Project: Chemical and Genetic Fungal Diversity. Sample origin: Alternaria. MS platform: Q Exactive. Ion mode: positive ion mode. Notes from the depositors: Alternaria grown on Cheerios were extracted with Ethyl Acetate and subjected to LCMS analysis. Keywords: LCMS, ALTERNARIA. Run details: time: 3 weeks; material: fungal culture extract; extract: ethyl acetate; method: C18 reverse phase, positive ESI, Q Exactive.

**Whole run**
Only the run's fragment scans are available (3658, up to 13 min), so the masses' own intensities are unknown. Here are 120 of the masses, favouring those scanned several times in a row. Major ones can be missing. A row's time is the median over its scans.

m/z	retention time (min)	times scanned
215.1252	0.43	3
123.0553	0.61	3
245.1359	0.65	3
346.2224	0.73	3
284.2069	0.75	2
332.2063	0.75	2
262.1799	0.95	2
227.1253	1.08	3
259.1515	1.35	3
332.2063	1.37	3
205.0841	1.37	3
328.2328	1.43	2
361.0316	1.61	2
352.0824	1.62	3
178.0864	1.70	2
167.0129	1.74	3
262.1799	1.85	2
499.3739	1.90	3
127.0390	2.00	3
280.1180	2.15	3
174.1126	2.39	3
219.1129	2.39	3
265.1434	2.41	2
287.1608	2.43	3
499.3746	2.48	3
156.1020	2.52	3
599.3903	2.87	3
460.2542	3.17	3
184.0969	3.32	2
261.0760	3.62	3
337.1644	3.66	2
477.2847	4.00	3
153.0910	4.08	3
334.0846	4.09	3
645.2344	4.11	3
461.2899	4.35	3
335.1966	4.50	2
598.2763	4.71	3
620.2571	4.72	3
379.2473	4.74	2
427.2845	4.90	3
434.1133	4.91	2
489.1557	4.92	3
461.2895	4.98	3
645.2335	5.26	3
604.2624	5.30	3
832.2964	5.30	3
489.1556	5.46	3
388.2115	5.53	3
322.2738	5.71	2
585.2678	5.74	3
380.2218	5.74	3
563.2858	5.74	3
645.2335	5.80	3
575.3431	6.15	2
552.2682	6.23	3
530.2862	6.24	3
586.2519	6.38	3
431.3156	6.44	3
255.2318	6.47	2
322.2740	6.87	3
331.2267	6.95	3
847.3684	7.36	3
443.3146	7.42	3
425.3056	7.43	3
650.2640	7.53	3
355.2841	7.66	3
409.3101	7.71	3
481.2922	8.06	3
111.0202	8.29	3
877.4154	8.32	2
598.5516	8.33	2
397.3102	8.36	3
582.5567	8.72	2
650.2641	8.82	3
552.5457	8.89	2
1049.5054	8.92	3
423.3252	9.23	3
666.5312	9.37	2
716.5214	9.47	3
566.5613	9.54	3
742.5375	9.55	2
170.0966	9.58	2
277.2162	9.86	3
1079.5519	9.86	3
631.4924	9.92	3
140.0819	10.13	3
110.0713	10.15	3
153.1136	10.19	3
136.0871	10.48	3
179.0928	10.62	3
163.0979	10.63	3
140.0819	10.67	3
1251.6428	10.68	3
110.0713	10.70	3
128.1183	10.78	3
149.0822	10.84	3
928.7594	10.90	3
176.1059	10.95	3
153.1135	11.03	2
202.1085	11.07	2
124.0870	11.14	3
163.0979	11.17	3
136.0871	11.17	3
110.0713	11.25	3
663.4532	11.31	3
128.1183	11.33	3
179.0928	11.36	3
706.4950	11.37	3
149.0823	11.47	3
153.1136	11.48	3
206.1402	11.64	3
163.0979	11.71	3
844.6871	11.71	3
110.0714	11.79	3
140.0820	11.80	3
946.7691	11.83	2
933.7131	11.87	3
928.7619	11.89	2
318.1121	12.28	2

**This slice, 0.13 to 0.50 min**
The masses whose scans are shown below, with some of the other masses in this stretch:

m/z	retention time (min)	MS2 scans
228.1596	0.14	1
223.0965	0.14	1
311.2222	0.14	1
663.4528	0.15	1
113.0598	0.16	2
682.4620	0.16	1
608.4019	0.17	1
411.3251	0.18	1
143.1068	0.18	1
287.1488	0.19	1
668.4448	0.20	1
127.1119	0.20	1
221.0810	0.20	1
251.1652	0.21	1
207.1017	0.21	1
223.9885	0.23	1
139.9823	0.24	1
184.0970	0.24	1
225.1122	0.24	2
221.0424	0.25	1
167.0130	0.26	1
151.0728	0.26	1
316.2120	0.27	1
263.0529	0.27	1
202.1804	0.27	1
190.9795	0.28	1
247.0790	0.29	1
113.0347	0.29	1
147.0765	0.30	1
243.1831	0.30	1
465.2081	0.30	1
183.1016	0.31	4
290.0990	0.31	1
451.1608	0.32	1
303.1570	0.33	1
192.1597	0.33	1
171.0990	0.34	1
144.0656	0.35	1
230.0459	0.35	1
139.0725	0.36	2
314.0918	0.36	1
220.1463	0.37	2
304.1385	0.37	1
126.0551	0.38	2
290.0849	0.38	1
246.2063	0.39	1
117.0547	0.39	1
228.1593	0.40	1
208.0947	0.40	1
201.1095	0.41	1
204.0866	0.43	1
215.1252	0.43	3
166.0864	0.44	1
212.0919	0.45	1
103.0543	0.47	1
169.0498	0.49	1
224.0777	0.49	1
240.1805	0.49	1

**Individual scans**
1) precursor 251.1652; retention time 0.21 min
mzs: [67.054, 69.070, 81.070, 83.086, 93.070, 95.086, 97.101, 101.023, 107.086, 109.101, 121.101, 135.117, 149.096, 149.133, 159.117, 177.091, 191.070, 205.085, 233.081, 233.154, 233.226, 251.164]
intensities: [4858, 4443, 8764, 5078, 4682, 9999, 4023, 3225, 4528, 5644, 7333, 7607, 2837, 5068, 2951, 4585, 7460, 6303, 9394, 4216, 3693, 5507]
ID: Losses from the precursor: H2O to 233.154. Fragment formulas: 95.086 C7H11+, 81.070 C6H9+. Best ion formula, uncertain: C15H23O3+. (p = 0.77)

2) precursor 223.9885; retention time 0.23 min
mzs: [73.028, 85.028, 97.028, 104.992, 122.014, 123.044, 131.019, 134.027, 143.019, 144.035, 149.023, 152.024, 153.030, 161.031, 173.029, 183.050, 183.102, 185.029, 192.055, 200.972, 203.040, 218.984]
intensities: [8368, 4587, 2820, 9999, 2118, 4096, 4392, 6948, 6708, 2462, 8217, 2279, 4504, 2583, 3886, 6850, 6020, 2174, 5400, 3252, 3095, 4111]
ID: Likely iron adduct ion: FeC7H8N2O3+. This scan alone may not settle the call. (p = 0.91)

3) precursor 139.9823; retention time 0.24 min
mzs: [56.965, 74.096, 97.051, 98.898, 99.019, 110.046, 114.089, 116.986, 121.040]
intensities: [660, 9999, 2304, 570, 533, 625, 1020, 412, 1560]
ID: Likely inorganic or metal-containing ion. This scan alone may not settle the call. (p = 0.78)

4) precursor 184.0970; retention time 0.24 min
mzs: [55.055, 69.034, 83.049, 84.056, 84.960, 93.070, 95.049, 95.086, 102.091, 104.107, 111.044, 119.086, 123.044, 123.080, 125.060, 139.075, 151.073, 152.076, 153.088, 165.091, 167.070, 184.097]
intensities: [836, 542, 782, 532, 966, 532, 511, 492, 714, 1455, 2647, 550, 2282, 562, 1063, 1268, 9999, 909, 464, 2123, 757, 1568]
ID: Losses from the precursor: CH3NO to 139.075. Fragment formulas: 139.075 C8H11O2+, 125.060 C7H9O2+, 123.044 C7H7O2+, 111.044 C6H7O2+, 83.049 C5H7O+, 55.055 C4H7+. Composition C9H14NO3+; not identified further.

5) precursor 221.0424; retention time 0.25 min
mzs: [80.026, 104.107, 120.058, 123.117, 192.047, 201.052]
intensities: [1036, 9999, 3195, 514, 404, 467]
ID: Best ion formula, uncertain: C6H14KO6+. This ion alone may not settle the call. Much of the strong signal is not assigned to this ion.

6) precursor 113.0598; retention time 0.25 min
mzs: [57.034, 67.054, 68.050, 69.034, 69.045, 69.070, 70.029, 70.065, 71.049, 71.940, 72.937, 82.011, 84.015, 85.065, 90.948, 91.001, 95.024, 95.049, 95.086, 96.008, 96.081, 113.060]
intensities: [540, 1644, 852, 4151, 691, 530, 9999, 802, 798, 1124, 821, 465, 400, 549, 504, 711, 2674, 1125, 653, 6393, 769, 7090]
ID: Losses from the precursor: H2O to 95.049, CH2O2 to 67.054. Fragments: 95.049 C6H7O+, 85.065 C5H9O+, 71.049 C4H7O+, 69.034 C4H5O+, 67.054 C5H7+, 57.034 C3H5O+. Best ion formula, uncertain: C6H9O2+.

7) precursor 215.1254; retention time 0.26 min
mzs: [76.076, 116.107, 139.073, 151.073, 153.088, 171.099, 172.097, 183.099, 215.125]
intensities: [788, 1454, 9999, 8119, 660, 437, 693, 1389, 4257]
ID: Losses from the precursor: CH4O to 183.099. [M+H]+ of C7H14N6O2; best candidate, uncertain: 2-N,4-N-bis(methoxymethyl)-1,3,5-triazine-2,4,6-triamine, COCNc1nc(N)nc(NCOC)n1. (p = 0.67). Class: Triazines.
Ranked candidates for C7H14N6O2 [M+H]+: 2-N,4-N-bis(methoxymethyl)-1,3,5-triazine-2,4,6-triamine, COCNc1nc(N)nc(NCOC)n1, p=0.67 | 2-N,2-N-bis(methoxymethyl)-1,3,5-triazine-2,4,6-triamine, COCN(COC)c1nc(N)nc(N)n1, p=0.10 | other, p=0.23

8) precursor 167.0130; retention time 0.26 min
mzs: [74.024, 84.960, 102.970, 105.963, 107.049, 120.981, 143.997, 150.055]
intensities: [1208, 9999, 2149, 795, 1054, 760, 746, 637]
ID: Likely calcium adduct ion: CaC5H7N2O2+. This scan alone may not settle the call. (p = 0.84)

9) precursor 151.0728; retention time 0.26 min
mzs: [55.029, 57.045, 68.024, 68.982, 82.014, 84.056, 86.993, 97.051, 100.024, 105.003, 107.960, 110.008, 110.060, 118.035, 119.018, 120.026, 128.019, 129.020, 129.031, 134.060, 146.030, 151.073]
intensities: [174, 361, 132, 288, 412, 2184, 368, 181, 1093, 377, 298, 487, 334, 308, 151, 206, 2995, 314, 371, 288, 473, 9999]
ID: By mass alone: 110.060 C6H8NO+, 97.051 C3H5N4+, 84.056 C3H6N3+, 57.045 C2H5N2+. No confident formula. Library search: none.

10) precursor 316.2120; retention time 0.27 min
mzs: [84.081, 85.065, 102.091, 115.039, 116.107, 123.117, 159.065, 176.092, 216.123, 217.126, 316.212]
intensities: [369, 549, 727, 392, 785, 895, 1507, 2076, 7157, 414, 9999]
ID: [M+H]+ of C16H29NO5; best candidate, uncertain: COC(=O)CCC(=O)OCCN1C(C)(C)CC(O)CC1(C)C. (p = 0.64).
Ranked candidates for C16H29NO5 [M+H]+: COC(=O)CCC(=O)OCCN1C(C)(C)CC(O)CC1(C)C, p=0.64 | C=C(CC(=O)OC)OOCCN1C(C)(C)CC(O)CC1(C)C, p=0.06 | COC(=O)CCC(=O)OCCN1C(C)(C)CCC(O)C1(C)C, p=0.03 | other, p=0.27

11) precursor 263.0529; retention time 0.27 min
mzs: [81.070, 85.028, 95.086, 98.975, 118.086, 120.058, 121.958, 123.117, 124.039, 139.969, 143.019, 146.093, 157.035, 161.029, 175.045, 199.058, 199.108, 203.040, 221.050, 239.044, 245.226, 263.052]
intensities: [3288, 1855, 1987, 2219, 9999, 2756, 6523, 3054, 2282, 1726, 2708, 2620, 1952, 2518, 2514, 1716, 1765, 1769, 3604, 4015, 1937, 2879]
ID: By mass alone: 146.093 C5H12N3O2+, 124.039 C6H6NO2+, 118.086 C5H12NO2+, 95.086 C7H11+, 81.070 C6H9+. No confident formula. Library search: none.

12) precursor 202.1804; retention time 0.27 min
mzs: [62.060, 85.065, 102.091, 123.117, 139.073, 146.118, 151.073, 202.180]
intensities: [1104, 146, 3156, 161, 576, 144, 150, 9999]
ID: [M+H]+ of C11H23NO2, probably 4-Hydroxy-1-(2-hydroxyethyl)-2,2,6,6-tetramethylpiperidine, CC1(C)CC(O)CC(C)(C)N1CCO. (p = 0.77). Class: Piperidines.
Ranked candidates for C11H23NO2 [M+H]+: 4-Hydroxy-1-(2-hydroxyethyl)-2,2,6,6-tetramethylpiperidine, CC1(C)CC(O)CC(C)(C)N1CCO, p=0.77 | 1-(2-hydroxyethyl)-2,2,5,6-tetramethylpiperidin-4-ol, CC1C(O)CC(C)(C)N(CCO)C1C, p=0.04 | 1-(2-hydroxyethyl)-2,2,5,5-tetramethylpiperidin-4-ol, CC1(C)CN(CCO)C(C)(C)CC1O, p=0.04 | other, p=0.15

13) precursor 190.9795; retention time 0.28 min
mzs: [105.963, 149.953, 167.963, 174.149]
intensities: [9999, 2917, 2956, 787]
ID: Likely inorganic or metal-containing ion. (p = 0.80)

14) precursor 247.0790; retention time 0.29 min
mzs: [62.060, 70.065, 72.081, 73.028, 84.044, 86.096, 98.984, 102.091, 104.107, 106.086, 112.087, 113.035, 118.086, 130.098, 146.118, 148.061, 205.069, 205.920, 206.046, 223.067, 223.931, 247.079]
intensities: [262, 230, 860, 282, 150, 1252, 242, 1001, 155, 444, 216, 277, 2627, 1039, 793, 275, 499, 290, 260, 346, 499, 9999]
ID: Losses from the precursor: C2H2O to 205.069. By mass alone: 113.035 C4H5N2O2+, 73.028 C3H5O2+, 72.081 C4H10N+, 70.065 C4H8N+, 62.060 C2H8NO+. No confident formula. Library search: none.

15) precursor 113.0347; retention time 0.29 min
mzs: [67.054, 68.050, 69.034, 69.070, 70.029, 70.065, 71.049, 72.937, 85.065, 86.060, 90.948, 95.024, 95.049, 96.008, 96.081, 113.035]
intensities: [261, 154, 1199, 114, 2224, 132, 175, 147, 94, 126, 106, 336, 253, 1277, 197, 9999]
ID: Losses from the precursor: NH3 to 96.008, H2O to 95.024, HNCO to 70.029. Fragments: 96.008 C4H2NO2+, 95.024 C4H3N2O+, 70.029 C3H4NO+. [M+H]+ of C4H4N2O2, probably Uracil, O=c1cc[nH]c(=O)[nH]1. (p = 0.78). Class: Diazines.
Ranked candidates for C4H4N2O2 [M+H]+: Uracil, O=c1cc[nH]c(=O)[nH]1, p=0.78 | other, p=0.22

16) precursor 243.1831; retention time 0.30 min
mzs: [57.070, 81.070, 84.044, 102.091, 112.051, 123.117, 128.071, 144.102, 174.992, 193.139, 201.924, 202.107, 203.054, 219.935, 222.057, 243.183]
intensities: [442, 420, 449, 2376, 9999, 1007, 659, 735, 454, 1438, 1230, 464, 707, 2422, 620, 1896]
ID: By mass alone: 144.102 C7H14NO2+, 128.071 C6H10NO2+, 123.117 C9H15+, 112.051 C4H6N3O+, 102.091 C5H12NO+. No confident formula. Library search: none.

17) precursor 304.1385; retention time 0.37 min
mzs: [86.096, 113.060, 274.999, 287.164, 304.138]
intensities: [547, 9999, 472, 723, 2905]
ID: By mass alone: 113.060 C6H9O2+, 86.096 C5H12N+. Candidate ion formulas, none certain: C13H22NO7+, score 0.63. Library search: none.

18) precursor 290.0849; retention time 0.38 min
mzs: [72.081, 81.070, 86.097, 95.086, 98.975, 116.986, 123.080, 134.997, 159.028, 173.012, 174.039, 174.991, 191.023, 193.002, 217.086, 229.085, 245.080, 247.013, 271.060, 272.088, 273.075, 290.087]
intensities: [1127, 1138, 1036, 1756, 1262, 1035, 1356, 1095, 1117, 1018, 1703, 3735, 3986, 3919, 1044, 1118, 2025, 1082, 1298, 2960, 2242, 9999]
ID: Likely metal adduct ion. (p = 0.65)

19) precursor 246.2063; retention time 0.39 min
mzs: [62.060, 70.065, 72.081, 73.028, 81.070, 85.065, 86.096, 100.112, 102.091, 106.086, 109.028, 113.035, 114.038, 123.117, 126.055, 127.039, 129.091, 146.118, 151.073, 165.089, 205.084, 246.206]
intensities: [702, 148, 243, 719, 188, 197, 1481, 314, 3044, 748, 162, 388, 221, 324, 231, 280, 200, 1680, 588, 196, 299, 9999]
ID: Fragment formulas: 146.118 C7H16NO2+, 106.086 C4H12NO2+, 102.091 C5H12NO+, 86.096 C5H12N+, 73.028 C3H5O2+, 62.060 C2H8NO+. Best ion formula, uncertain: C13H28NO3+. (p = 0.81).
Ranked candidates for C13H27NO3 [M+H]+: CC1(C)CC(O)CC(C)(C)N1CCOCCO (in silico), p=0.07 | CC(C)(O)CON1C(C)(C)CC(O)CC1(C)C, p=0.04 | other, p=0.89

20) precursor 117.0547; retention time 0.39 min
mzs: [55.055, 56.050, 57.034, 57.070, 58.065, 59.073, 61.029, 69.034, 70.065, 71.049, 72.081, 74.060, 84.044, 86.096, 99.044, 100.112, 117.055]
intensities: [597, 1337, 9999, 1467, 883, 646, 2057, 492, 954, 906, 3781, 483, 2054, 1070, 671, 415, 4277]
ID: Losses from the precursor: C2H4O2 to 57.034. By mass alone: 71.049 C4H7O+, 61.029 C2H5O2+, 57.070 C4H9+, 57.034 C3H5O+, 56.050 C3H6N+. No confident formula. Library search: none.

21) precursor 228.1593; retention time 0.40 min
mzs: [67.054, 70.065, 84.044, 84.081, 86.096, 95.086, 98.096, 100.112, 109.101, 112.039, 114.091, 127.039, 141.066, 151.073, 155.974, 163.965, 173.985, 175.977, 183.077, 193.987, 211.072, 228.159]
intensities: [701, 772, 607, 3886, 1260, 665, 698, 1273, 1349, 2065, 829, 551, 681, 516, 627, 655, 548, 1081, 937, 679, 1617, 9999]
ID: Best ion formula, uncertain: C12H22NO3+. (p = 0.86)

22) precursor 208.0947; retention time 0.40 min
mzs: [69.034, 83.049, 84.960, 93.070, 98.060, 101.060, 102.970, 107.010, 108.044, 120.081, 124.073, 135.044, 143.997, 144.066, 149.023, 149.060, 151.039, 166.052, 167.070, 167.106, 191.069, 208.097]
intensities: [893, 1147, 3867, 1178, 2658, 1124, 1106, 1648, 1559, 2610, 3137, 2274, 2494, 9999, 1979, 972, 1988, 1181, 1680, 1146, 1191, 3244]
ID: Ion C9H15NNaO3+, likely [M+Na]+ of C9H15NO3; structure open. This ion alone may not settle the call. (p = 0.77)

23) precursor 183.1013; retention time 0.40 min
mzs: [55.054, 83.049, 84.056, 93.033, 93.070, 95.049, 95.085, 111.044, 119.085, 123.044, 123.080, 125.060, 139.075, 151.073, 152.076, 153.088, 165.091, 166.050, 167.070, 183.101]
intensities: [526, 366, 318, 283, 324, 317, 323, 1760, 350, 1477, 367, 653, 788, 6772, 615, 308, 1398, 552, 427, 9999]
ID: Losses from the precursor: H2O to 165.091. Ion C10H15O3+, likely [M+H]+ of C10H14O3; structure open.

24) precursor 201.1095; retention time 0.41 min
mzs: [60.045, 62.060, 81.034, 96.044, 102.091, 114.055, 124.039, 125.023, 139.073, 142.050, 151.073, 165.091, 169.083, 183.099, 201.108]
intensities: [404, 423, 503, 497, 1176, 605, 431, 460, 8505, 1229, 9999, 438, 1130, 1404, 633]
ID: Losses from the precursor: H2O to 183.099, CH4O to 169.083. Ion C6H13N6O2+, likely [M+H]+ of C6H12N6O2; structure open. This scan alone may not settle the call. (p = 0.76).
Ranked candidates for C6H12N6O2 [M+H]+: COCNc1nc(N)nc(NCO)n1, p=0.17 | other, p=0.83

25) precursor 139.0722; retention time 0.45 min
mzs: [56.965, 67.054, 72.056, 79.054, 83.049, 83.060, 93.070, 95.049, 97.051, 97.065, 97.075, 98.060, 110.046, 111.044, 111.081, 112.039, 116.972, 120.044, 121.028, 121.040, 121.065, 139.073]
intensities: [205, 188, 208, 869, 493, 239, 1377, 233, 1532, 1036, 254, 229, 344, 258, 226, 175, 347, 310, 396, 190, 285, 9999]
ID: Composition C4H7N6+; not identified further. This scan alone may not settle the call.

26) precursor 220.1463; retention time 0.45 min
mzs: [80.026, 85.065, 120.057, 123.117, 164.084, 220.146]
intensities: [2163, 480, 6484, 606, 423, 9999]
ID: Ion C11H23ClNO+, likely [M+H]+ of C11H22ClNO; structure open. (p = 0.80). Class: Piperidines.
Ranked candidates for C11H22ClNO [M+H]+: CC1(C)CC(O)CC(C)(C)N1CCCl (in silico), p=0.18 | other, p=0.82

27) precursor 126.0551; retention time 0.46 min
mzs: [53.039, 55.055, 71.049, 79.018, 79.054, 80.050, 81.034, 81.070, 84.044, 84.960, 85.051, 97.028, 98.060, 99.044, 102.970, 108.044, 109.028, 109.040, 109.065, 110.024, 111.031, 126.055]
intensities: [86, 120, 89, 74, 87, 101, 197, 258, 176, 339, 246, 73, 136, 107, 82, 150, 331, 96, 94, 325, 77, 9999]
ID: Losses from the precursor: NH3 to 109.028, H2O to 108.044, C2H2O to 84.044, CH3NO to 81.034. Composition C6H8NO2+; not identified further. (p = 1.00)

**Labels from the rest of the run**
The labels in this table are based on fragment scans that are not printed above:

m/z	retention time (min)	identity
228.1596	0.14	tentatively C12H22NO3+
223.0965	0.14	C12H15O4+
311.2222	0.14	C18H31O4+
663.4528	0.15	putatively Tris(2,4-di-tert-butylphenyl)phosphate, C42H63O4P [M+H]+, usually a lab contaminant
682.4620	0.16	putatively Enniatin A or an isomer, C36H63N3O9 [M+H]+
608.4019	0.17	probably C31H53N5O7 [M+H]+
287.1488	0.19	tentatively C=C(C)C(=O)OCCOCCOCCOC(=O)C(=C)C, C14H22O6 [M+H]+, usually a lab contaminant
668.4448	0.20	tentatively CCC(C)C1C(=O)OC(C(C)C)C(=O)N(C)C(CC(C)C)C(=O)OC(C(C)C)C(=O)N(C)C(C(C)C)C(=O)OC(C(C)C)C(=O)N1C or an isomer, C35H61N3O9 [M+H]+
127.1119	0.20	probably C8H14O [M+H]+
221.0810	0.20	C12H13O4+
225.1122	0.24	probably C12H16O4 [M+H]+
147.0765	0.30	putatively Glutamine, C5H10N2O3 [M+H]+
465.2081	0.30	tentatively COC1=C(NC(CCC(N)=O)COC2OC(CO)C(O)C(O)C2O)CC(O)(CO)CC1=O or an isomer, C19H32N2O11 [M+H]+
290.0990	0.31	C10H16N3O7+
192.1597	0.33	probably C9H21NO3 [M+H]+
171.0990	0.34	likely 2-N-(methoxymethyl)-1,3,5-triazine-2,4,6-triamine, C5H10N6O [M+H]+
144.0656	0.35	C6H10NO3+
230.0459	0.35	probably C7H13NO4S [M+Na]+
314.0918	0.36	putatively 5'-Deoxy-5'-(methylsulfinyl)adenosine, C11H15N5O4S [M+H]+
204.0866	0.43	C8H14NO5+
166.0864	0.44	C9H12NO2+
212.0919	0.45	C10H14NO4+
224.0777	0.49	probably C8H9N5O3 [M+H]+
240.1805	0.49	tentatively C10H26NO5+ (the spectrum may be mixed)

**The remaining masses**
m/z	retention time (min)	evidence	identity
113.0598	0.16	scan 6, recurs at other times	tentatively C6H9O2+ (perhaps background, or a peak's tail)
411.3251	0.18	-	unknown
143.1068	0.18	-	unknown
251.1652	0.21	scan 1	tentatively C15H23O3+
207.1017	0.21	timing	probably [M+H-H2O]+ of the molecule that gives 225.1122 (C12H16O4)
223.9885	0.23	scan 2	probably an iron adduct ion
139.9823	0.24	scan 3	probably an inorganic or metal-containing ion
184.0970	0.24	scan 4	probably C9H14NO3+
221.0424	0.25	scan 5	tentatively C6H14KO6+ (the spectrum may be mixed)
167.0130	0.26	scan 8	probably a calcium adduct ion
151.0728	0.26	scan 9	unknown
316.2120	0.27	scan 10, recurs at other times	tentatively COC(=O)CCC(=O)OCCN1C(C)(C)CC(O)CC1(C)C, C16H29NO5 [M+H]+, usually a lab contaminant (perhaps background, or a peak's tail)
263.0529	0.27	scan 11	unknown
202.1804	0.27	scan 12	likely 4-Hydroxy-1-(2-hydroxyethyl)-2,2,6,6-tetramethylpiperidine, C11H23NO2 [M+H]+, usually a lab contaminant
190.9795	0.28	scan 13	probably an inorganic or metal-containing ion
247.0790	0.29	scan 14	unknown
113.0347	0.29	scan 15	likely Uracil, C4H4N2O2 [M+H]+
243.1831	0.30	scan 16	unknown
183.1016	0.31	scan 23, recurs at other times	probably C10H14O3 [M+H]+ (perhaps background, or a peak's tail)
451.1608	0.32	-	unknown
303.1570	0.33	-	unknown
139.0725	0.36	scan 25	probably C4H7N6+
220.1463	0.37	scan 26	probably C11H22ClNO [M+H]+
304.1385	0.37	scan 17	unknown
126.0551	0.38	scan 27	C6H8NO2+
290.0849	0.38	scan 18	probably a metal adduct ion
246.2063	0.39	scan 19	tentatively C13H28NO3+
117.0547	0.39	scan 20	unknown
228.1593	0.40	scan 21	tentatively C12H22NO3+
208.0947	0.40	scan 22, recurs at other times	probably C9H15NO3 [M+Na]+ (perhaps background, or a peak's tail)
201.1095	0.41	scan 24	probably C6H12N6O2 [M+H]+
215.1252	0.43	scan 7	tentatively 2-N,4-N-bis(methoxymethyl)-1,3,5-triazine-2,4,6-triamine, C7H14N6O2 [M+H]+, usually a lab contaminant
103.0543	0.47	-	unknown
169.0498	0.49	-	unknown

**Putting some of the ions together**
- At 0.24 min, 2 masses probably come from one molecule, C12H16O4: 225.1122 [M+H]+ and 207.1017 [M+H-H2O]+.